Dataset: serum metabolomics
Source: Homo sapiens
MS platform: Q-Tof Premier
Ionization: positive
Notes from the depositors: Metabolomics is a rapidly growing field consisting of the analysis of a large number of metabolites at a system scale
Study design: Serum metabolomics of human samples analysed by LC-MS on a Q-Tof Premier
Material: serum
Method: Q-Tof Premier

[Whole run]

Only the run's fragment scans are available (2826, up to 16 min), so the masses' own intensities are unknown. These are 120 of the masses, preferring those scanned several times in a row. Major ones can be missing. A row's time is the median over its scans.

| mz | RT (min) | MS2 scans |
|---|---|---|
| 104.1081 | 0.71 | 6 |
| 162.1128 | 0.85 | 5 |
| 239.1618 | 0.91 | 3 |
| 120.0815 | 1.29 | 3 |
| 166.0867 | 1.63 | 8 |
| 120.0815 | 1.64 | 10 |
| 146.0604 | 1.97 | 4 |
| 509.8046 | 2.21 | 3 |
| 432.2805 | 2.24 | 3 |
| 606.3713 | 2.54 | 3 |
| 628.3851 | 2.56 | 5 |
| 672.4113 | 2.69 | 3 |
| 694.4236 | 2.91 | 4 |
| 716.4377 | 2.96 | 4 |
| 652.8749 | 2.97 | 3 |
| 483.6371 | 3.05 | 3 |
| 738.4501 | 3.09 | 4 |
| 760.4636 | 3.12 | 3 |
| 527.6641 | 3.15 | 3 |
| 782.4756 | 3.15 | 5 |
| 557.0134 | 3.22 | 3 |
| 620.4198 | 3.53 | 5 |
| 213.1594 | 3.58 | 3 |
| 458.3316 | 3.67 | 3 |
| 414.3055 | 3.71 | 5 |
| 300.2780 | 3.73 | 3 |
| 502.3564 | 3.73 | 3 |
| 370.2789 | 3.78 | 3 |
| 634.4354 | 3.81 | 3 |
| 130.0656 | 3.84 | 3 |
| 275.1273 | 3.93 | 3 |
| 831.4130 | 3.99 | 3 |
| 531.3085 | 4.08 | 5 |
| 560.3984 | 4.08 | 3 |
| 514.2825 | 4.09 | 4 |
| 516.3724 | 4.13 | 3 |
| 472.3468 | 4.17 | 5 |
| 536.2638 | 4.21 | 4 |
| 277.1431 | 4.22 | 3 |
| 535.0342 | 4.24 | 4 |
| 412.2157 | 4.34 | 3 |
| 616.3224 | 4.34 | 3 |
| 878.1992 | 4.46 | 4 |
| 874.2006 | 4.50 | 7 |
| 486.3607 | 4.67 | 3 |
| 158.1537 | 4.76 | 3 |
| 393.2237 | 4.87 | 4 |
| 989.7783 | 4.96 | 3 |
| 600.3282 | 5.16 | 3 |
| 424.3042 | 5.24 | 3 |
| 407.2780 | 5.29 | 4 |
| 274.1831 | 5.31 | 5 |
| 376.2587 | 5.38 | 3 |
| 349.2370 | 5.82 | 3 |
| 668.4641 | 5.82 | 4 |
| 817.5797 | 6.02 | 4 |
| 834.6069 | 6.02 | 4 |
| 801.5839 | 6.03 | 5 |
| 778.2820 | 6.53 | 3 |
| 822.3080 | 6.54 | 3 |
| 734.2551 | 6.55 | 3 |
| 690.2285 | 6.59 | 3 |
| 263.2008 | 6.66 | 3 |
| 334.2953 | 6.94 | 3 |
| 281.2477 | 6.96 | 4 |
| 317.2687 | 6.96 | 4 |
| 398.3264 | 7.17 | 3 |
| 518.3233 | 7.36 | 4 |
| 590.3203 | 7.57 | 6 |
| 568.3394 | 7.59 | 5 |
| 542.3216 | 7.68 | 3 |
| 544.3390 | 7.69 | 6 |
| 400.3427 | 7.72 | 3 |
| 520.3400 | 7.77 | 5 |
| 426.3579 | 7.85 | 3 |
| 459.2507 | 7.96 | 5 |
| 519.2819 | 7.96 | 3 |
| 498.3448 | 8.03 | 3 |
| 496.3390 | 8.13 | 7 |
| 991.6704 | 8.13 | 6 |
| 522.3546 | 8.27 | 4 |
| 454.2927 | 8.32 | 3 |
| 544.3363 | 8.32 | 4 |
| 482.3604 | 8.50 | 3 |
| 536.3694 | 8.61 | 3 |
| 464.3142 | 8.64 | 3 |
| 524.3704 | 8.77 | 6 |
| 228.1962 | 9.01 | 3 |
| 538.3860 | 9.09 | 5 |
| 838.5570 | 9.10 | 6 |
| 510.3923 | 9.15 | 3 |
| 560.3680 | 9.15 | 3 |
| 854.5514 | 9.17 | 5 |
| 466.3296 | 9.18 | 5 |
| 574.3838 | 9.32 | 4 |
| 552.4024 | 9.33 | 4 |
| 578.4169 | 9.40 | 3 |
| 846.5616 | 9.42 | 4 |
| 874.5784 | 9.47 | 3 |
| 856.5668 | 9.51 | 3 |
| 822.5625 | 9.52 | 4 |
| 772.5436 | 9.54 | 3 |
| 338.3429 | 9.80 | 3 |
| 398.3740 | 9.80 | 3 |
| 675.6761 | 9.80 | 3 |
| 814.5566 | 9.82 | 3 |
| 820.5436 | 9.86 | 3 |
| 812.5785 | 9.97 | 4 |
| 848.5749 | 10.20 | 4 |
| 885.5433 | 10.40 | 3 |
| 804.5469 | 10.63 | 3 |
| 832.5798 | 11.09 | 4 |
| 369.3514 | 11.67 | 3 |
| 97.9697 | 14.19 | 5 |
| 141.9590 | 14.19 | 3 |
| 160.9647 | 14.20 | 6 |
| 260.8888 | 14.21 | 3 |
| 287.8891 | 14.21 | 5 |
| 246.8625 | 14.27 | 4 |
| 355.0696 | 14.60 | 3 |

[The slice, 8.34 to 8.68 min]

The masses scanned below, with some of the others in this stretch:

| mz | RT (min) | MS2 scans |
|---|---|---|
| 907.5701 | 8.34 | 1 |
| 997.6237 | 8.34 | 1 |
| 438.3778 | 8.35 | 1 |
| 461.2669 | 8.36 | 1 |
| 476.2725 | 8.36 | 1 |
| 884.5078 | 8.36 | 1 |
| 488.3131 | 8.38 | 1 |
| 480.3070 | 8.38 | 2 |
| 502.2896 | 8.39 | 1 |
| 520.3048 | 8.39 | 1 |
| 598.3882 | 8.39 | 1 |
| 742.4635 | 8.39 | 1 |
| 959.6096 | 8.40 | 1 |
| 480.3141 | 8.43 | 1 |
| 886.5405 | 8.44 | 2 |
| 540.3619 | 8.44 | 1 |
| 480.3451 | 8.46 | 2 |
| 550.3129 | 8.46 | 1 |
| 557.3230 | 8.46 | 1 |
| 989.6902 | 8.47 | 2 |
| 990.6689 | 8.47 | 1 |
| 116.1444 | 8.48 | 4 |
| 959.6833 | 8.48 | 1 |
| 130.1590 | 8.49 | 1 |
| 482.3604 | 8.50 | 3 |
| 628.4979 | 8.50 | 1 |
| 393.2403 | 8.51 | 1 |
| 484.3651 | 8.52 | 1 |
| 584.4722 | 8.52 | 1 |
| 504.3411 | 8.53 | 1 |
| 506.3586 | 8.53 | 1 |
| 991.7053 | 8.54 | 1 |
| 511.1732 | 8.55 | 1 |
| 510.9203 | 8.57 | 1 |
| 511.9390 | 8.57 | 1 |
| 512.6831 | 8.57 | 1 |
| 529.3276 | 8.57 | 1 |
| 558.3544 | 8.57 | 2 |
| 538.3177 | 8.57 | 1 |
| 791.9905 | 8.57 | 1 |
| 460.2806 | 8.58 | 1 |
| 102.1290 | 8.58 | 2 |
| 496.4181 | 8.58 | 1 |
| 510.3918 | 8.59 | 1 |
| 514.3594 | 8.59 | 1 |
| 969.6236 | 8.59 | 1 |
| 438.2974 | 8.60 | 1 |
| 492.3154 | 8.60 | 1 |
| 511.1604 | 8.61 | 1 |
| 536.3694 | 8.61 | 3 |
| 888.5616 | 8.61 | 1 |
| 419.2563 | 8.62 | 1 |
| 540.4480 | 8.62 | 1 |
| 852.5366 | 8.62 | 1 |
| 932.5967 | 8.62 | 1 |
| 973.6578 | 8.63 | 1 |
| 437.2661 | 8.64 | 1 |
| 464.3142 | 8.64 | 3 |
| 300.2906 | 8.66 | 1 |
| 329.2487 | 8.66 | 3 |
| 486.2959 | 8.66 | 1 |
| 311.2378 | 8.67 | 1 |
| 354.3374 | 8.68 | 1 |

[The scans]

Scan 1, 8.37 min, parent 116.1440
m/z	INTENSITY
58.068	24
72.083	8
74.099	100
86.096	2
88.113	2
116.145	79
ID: Best ion formula, uncertain: C7H18N+. Much of the strong signal is not assigned to this ion.

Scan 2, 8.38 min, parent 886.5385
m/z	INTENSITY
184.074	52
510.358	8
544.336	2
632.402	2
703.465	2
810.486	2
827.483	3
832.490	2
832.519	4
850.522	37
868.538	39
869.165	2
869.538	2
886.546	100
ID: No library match. No formula scored well. Neutral losses: H2O to 868.538, 2 H2O to 850.522.

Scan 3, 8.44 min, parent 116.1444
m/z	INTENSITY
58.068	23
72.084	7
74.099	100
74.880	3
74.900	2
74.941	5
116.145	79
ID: Best ion formula, uncertain: C7H18N+. Much of the strong signal is not assigned to this ion.

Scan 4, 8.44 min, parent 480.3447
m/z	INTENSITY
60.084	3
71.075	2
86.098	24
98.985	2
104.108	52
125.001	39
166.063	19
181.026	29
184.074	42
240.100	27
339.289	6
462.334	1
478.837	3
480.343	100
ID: Ion formula C24H51NO6P+; adduct and structure open. Estimated probability 1.00. Likely class: Glycerophospholipids.
Fragment ions:
- 480.343 C24H51NO6P+ (precursor)
- 339.289 C21H39O3+
- 240.100 C8H19NO5P+
- 184.074 C5H15NO4P+
- 181.026 C5H10O5P+
- 166.063 C5H13NO3P+
- 125.001 C2H6O4P+
- 104.108 C5H14NO+
- 86.098 C5H12N+

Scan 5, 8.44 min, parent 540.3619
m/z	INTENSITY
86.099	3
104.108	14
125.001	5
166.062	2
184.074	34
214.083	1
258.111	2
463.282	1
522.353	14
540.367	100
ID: Ion C26H55NO8P+, likely [M+H]+ of C26H54NO8P; structure open. Estimated probability 0.91.
Fragment ions:
- 540.367 C26H55NO8P+ (precursor)
- 522.353 C26H53NO7P+ (loss of H2O)
- 258.111 C8H21NO6P+
- 184.074 C5H15NO4P+
- 125.001 C2H6O4P+
- 104.108 C5H14NO+

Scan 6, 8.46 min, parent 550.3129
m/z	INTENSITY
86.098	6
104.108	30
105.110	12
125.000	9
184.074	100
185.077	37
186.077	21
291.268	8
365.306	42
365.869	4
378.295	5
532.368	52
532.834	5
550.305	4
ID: Best ion formula, uncertain: C26H49NO9P+. Estimated probability 0.79. Likely class: Glycerophospholipids.
Fragment ions:
- 365.306 C23H41O3+ (loss of C3H8NO6P)
- 291.268 C20H35O+
- 184.074 C5H15NO4P+
- 125.000 C2H6O4P+
- 104.108 C5H14NO+
- 86.098 C5H12N+

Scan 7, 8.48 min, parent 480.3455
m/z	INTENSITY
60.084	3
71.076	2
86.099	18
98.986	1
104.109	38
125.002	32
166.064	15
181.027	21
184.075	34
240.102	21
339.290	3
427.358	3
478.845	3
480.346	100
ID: Ion formula C24H51NO6P+; adduct and structure open. Estimated probability 1.00. Likely class: Glycerophospholipids.
Fragment ions:
- 480.346 C24H51NO6P+ (precursor)
- 339.290 C21H39O3+
- 181.027 C5H10O5P+
- 125.002 C2H6O4P+

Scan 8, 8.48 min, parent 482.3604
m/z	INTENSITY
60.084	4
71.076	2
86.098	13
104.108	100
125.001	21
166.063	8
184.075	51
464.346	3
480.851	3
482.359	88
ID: [M+H]+ of LPC O-16:0, C24H52NO6P; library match, given at the level the spectrum supports. The spectrum gives chain length, not branching or attachment site.
Fragment ions:
- 482.359 C24H53NO6P+ (precursor)
- 184.075 C5H15NO4P+
- 166.063 C5H13NO3P+
- 125.001 C2H6O4P+
- 104.108 C5H14NO+

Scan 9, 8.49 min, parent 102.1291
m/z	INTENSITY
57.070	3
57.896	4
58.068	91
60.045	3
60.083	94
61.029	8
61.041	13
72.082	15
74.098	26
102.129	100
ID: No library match. No formula scored well. Neutral losses: C2H4 to 74.098, C3H6 to 60.083. Low-mass fragments fit 72.082 C4H10N+.

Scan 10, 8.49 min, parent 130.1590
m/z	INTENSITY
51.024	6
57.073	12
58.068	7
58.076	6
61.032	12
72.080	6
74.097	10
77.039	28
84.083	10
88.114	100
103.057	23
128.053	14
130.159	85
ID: Best ion formula, uncertain: C8H20N+. This spectrum alone may not be enough to confirm it. Much of the strong signal is not assigned to this ion.

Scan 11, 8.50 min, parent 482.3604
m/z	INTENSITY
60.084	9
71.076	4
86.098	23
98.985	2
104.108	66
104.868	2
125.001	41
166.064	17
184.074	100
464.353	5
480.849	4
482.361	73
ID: LPC O-16:0, C24H52NO6P, [M+H]+ (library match). Branching and the place of the chain on the backbone are not determined.
Fragment ions:
- 482.361 C24H53NO6P+ (precursor)
- 184.074 C5H15NO4P+
- 166.064 C5H13NO3P+
- 125.001 C2H6O4P+
- 104.108 C5H14NO+
- 98.985 H4O4P+

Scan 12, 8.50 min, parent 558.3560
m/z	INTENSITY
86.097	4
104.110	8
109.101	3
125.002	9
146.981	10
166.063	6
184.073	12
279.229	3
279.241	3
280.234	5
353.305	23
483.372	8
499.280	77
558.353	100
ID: Probably LPC 19:1, C27H54NO7P, as [M+Na]+. Estimated probability 0.79.
Fragment ions:
- 558.353 C27H54NNaO7P+ (precursor)
- 499.280 C24H45NaO7P+ (loss of C3H9N)
- 279.229 C16H32NaO2+
- 146.981 C2H5NaO4P+
- 86.097 C5H12N+

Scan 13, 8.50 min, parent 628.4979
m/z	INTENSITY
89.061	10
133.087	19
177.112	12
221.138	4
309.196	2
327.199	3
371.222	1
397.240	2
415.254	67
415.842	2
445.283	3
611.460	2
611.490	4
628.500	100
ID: Ion C32H70NO10+, likely [M+NH4]+ of C32H66O10; structure open. A better scan would help confirm this. Estimated probability 0.86.
Candidates for C32H66O10 [M+NH4]+, with the chance of each:
- CCCCCCCCCCCCCCOCCOCCOCCOCCOCCOCCOCCOCCOCCO: 0.31
- CCCCCCCCCCCCC(C)OCCOCCOCCOCCOCCOCCOCCOCCOCCO (in silico): 0.03
- none of these: 0.66
Fragment ions:
- 628.500 C32H70NO10+ (precursor)
- 415.254 C18H39O10+
- 221.138 C10H21O5+
- 177.112 C8H17O4+
- 133.087 C6H13O3+
- 89.061 C4H9O2+

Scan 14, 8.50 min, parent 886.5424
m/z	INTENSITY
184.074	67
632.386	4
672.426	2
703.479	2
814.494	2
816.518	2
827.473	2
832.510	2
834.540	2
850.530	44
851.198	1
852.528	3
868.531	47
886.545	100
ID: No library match. No formula scored well. Neutral losses: H2O to 868.531, 2 H2O to 850.530.

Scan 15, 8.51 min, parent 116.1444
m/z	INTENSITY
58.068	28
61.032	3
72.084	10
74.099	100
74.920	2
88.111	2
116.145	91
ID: Best ion formula, uncertain: C7H18N+. Much of the strong signal is not assigned to this ion.

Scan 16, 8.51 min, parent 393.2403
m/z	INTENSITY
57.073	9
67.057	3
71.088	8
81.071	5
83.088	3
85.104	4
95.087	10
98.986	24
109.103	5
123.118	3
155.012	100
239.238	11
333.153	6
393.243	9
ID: Best ion formula, uncertain: C19H38O6P+. Estimated probability 0.86.
Candidates for C19H37O6P [M+H]+, with the chance of each:
- CPA(16:0/0:0), CCCCCCCCCCCCCCCC(=O)OCC1COP(=O)(O)O1: 0.44
- none of these: 0.56
Fragment ions:
- 393.243 C19H38O6P+ (precursor)
- 239.238 C16H31O+ (loss of C3H7O5P)
- 155.012 C3H8O5P+
- 109.103 C8H13+
- 98.986 H4O4P+
- 95.087 C7H11+
- 81.071 C6H9+

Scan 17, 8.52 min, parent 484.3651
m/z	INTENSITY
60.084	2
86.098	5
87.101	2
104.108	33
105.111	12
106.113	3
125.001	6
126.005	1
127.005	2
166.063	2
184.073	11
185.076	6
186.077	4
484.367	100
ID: Probably LPC O-16:0, C24H52NO6P, as [M+H]+. The selected precursor is its M+2 isotope peak. Estimated probability 0.79.

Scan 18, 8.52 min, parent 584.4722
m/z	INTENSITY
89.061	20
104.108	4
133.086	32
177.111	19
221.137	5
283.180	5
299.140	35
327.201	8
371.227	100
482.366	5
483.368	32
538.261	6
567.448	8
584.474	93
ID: Ion C30H66NO9+, likely [M+NH4]+ of C30H62O9; structure open. Estimated probability 0.77.
Candidates for C30H62O9 [M+NH4]+, with the chance of each:
- CCCCCCCCCCCCCCOCCOCCOCCOCCOCCOCCOCCOCCO: 0.43
- CCCCCCCCCCCCC(C)OCCOCCOCCOCCOCCOCCOCCOCCO (in silico): 0.05
- none of these: 0.52
Fragment ions:
- 584.474 C30H66NO9+ (precursor)
- 567.448 C30H63O9+ (loss of NH3)
- 371.227 C16H35O9+
- 327.201 C14H31O8+
- 221.137 C10H21O5+
- 133.086 C6H13O3+
- 89.061 C4H9O2+

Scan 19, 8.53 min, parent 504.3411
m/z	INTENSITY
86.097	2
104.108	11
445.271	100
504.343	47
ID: Elutes with scan 8, and the two masses fit one molecule, C24H52NO6P, as [M+H]+ there and [M+Na]+ here. Tentatively the lipid LPC O-16:0 (C24H52NO6P, [M+Na]+). Estimated probability 0.62.
Fragment ions:
- 504.343 C24H52NNaO6P+ (precursor)
- 445.271 C21H43NaO6P+ (loss of C3H9N)
- 104.108 C5H14NO+

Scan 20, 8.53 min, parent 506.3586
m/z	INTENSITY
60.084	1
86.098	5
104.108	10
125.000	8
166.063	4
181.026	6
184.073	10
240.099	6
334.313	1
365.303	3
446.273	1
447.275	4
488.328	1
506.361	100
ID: C26H52NO6P, seen as [M+H]+: LPC O-18:2. (ether lysophosphatidylcholine).
Fragment ions:
- 506.361 C26H53NO6P+ (precursor)
- 240.099 C8H19NO5P+
- 184.073 C5H15NO4P+
- 181.026 C5H10O5P+
- 166.063 C5H13NO3P+
- 125.000 C2H6O4P+
- 104.108 C5H14NO+
- 86.098 C5H12N+

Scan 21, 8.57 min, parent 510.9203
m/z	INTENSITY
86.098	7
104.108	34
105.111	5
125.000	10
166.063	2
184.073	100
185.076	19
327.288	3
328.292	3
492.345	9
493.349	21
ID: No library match. No formula scored well. Low-mass fragments fit 104.108 C5H14NO+, 86.098 C5H12N+. Commonly read as 104.108 (choline), though other structures fit.

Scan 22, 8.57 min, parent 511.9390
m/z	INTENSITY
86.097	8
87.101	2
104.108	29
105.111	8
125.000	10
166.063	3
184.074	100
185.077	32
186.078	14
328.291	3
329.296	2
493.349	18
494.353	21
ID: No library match. No formula scored well. Low-mass fragments fit 104.108 C5H14NO+, 86.097 C5H12N+. Commonly read as 104.108 (choline), though other structures fit.

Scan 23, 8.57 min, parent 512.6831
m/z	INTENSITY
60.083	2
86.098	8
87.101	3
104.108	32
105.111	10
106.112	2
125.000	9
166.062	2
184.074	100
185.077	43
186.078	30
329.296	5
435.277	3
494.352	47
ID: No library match. No formula scored well. Low-mass fragments fit 104.108 C5H14NO+, 86.098 C5H12N+. Commonly read as 104.108 (choline), though other structures fit.

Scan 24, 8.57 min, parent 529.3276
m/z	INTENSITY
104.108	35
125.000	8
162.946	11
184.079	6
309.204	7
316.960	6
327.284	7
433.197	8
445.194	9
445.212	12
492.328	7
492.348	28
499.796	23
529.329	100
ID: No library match. No formula scored well. Low-mass fragments fit 104.108 C5H14NO+. Commonly read as 104.108 (choline), though other structures fit.

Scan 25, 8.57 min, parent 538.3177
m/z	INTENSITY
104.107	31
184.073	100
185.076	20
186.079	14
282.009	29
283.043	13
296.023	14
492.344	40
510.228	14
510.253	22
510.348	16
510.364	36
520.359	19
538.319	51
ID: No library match. No formula scored well. Low-mass fragments fit 104.107 C5H14NO+. Commonly read as 104.107 (choline), though other structures fit.

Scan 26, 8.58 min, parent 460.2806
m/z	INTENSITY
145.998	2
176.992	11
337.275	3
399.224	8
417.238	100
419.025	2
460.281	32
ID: Tentatively the lipid LPE O-16:1 (C21H44NO6P, [M+Na]+). Estimated probability 0.54.
Fragment ions:
- 460.281 C21H44NNaO6P+ (precursor)
- 417.238 C19H39NaO6P+ (loss of C2H5N)
- 176.992 C3H7NaO5P+

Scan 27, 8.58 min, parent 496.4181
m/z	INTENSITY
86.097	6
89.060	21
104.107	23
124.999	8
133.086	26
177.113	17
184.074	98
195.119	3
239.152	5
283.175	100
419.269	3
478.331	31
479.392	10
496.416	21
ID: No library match. No formula scored well. Low-mass fragments fit 104.107 C5H14NO+, 89.060 C4H9O2+, 86.097 C5H12N+. Commonly read as 104.107 (choline), 89.060 (polyethylene glycol unit), though other structures fit.

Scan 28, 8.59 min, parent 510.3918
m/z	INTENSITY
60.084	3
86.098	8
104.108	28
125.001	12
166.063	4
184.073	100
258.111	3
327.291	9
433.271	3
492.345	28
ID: Probably LPC O-18:0, C26H56NO6P, as [M+H]+. Estimated probability 0.74.
Fragment ions:
- 327.291 C20H39O3+
- 184.073 C5H15NO4P+
- 166.063 C5H13NO3P+
- 125.001 C2H6O4P+
- 104.108 C5H14NO+
- 86.098 C5H12N+

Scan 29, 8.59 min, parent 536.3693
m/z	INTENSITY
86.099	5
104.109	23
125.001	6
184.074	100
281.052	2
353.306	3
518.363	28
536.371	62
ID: Elutes with scan 12, and together they fit one molecule, C27H54NO7P, as [M+Na]+ there and [M+H]+ here. LPC 19:1, C27H54NO7P, [M+H]+; lysophosphatidylcholine by its class-specific fragments. The chain is known only by its carbons and double bonds.
Fragment ions:
- 536.371 C27H55NO7P+ (precursor)
- 518.363 C27H53NO6P+ (loss of H2O)
- 184.074 C5H15NO4P+
- 125.001 C2H6O4P+
- 104.109 C5H14NO+

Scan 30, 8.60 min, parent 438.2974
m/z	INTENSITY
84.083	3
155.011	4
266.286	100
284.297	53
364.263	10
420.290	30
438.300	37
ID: Elutes with scan 26, and together they fit one molecule, C21H44NO6P, as [M+Na]+ there and [M+H]+ here. C21H44NO6P, seen as [M+H]+: LPE O-16:1. Double-bond position and branching are not determined. Belongs to ether lysophosphatidylethanolamine.
Fragment ions:
- 438.300 C21H45NO6P+ (precursor)
- 420.290 C21H43NO5P+ (loss of H2O)
- 364.263 C18H39NO4P+ (loss of C3H6O2)
- 284.297 C18H38NO+ (loss of C3H7O5P)
- 266.286 C18H36N+ (loss of C3H9O6P)
- 155.011 C3H8O5P+

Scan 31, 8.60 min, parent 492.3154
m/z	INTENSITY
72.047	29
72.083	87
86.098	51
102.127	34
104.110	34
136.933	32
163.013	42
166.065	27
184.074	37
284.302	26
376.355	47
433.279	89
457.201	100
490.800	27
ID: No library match. No formula scored well. Low-mass fragments fit 102.127 C6H16N+, 86.098 C5H12N+.

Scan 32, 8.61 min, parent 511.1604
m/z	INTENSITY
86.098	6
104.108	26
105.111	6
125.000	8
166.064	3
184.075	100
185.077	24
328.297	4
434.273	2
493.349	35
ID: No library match. No formula scored well. Low-mass fragments fit 104.108 C5H14NO+, 86.098 C5H12N+. Commonly read as 104.108 (choline), though other structures fit.

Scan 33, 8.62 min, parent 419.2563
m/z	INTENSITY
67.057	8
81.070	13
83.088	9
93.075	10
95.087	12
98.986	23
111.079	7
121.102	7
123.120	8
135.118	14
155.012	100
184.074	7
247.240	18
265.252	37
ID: Tentatively CPA(18:1(9Z)/0:0), CCCCCCCCC=CCCCCCCCC(=O)OCC1COP(=O)(O)O1 or a related isomer (C21H39O6P, [M+H]+). Estimated probability 0.50. Likely class: Glycerophospholipids.
Fragment ions:
- 265.252 C18H33O+ (loss of C3H7O5P)
- 155.012 C3H8O5P+
- 135.118 C10H15+
- 121.102 C9H13+
- 98.986 H4O4P+
- 95.087 C7H11+
- 81.070 C6H9+

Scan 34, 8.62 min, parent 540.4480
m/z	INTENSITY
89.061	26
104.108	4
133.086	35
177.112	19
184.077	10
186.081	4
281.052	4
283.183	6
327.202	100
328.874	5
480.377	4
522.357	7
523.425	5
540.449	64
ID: Ion C28H62NO8+, likely [M+NH4]+ of C28H58O8; structure open. Estimated probability 0.84.
Candidates for C28H58O8 [M+NH4]+, with the chance of each:
- CCCCCCCCCCCCCCOCCOCCOCCOCCOCCOCCOCCO: 0.26
- CCCCCCCCCCCCC(C)OCCOCCOCCOCCOCCOCCOCCO (in silico): 0.06
- none of these: 0.68
Fragment ions:
- 540.449 C28H62NO8+ (precursor)
- 523.425 C28H59O8+ (loss of NH3)
- 327.202 C14H31O8+

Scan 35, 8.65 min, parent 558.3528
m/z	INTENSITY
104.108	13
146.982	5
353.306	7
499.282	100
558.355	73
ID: Probably LPC 19:1, C27H54NO7P, as [M+Na]+. Estimated probability 0.84.
Fragment ions:
- 558.355 C27H54NNaO7P+ (precursor)
- 499.282 C24H45NaO7P+ (loss of C3H9N)
- 146.982 C2H5NaO4P+
- 104.108 C5H14NO+

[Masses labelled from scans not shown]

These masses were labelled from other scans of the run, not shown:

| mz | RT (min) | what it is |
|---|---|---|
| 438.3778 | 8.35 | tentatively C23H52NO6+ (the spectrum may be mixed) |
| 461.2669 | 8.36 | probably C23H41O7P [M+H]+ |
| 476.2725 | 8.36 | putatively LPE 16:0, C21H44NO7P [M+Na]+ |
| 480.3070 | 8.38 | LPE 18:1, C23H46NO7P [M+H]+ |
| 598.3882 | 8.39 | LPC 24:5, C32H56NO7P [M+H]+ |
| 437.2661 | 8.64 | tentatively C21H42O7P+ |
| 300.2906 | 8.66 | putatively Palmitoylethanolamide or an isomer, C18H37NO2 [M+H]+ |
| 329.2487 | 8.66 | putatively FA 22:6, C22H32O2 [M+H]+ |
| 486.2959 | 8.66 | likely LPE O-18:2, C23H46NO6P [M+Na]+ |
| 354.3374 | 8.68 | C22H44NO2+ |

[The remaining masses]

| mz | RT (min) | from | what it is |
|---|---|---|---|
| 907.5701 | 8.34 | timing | probably [2M+H]+ of the molecule that gives 476.2725 (putatively LPE 16:0) |
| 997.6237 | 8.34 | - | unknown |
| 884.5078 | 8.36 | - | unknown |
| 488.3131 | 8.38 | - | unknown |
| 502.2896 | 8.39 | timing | probably [M+Na]+ of the molecule that gives 480.3070 (LPE 18:1) |
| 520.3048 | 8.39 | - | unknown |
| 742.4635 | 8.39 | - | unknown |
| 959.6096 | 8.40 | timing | probably [2M+H]+ of the molecule that gives 480.3070 (LPE 18:1) |
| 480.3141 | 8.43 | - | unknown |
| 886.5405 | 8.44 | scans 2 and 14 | unknown |
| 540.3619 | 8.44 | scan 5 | probably C26H54NO8P [M+H]+ |
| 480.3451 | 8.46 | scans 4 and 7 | C24H51NO6P+ |
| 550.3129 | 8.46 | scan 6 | tentatively C26H49NO9P+ |
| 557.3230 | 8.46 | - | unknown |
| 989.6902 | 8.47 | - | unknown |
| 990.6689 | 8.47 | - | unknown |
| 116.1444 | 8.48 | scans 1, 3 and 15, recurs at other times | tentatively C7H18N+ (the spectrum may be mixed) (perhaps background, or a peak's tail) |
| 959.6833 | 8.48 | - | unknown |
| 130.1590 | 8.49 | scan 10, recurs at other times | tentatively C8H20N+ (the spectrum may be mixed) (perhaps background, or a peak's tail) |
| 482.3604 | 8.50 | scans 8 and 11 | putatively LPC O-16:0, C24H52NO6P [M+H]+ |
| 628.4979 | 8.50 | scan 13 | probably C32H66O10 [M+NH4]+ |
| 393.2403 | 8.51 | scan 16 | tentatively C19H38O6P+ |
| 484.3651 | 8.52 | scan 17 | perhaps an isotope peak of C24H53NO6P+ |
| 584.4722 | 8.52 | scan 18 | probably C30H62O9 [M+NH4]+ |
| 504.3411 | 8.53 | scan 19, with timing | probably [M+Na]+ of the molecule that gives 482.3604 (putatively LPC O-16:0) |
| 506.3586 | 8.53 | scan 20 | putatively LPC O-18:2, C26H52NO6P [M+H]+ |
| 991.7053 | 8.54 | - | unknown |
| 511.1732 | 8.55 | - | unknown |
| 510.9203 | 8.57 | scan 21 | unknown |
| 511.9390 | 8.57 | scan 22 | unknown |
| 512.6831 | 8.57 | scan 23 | unknown |
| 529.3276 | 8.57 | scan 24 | unknown |
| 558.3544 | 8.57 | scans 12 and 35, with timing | probably [M+Na]+ of the molecule that gives 536.3694 (LPC 19:1) |
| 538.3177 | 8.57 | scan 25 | unknown |
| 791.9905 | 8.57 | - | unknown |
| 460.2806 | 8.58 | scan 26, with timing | probably [M+Na]+ of the molecule that gives 438.2974 (putatively LPE O-16:1) |
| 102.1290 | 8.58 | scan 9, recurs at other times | unknown (perhaps background, or a peak's tail) |
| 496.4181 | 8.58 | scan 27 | unknown |
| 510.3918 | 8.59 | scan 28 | likely LPC O-18:0, C26H56NO6P [M+H]+ |
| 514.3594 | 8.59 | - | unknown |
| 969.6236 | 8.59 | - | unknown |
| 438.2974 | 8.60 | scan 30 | putatively LPE O-16:1, C21H44NO6P [M+H]+ |
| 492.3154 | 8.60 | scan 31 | unknown |
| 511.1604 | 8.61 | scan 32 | unknown |
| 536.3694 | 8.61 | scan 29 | LPC 19:1, C27H54NO7P [M+H]+ |
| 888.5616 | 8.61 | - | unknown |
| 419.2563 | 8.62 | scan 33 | tentatively CPA(18:1(9Z)/0:0) or an isomer, C21H39O6P [M+H]+ |
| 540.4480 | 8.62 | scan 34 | probably C28H58O8 [M+NH4]+ |
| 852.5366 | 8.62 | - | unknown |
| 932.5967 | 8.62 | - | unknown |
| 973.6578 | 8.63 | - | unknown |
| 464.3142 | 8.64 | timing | probably [M+H]+ of the molecule that gives 486.2959 (likely LPE O-18:2) |
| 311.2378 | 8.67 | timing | probably [M+H-H2O]+ of the molecule that gives 329.2487 (putatively FA 22:6) |

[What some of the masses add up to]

- At 8.36 min, 2 masses probably come from one molecule, putatively LPE 16:0 (C21H44NO7P): 476.2725 [M+Na]+ and 907.5701 [2M+H]+.
- At 8.38 min, 3 masses probably come from one molecule, LPE 18:1 (C23H46NO7P): 480.3070 [M+H]+, 502.2896 [M+Na]+ and 959.6096 [2M+H]+.
- At 8.50 min, 2 masses probably come from one molecule, putatively LPC O-16:0 (C24H52NO6P): 482.3604 [M+H]+ and 504.3411 [M+Na]+.
- At 8.60 min, 2 masses probably come from one molecule, putatively LPE O-16:1 (C21H44NO6P): 438.2974 [M+H]+ and 460.2806 [M+Na]+.
- At 8.61 min, 2 masses probably come from one molecule, LPC 19:1 (C27H54NO7P): 536.3694 [M+H]+ and 558.3544 [M+Na]+.
- At 8.66 min, 2 masses probably come from one molecule, putatively FA 22:6 (C22H32O2): 329.2487 [M+H]+ and 311.2378 [M+H-H2O]+.
- At 8.66 min, 2 masses probably come from one molecule, likely LPE O-18:2 (C23H46NO6P): 486.2959 [M+Na]+ and 464.3142 [M+H]+.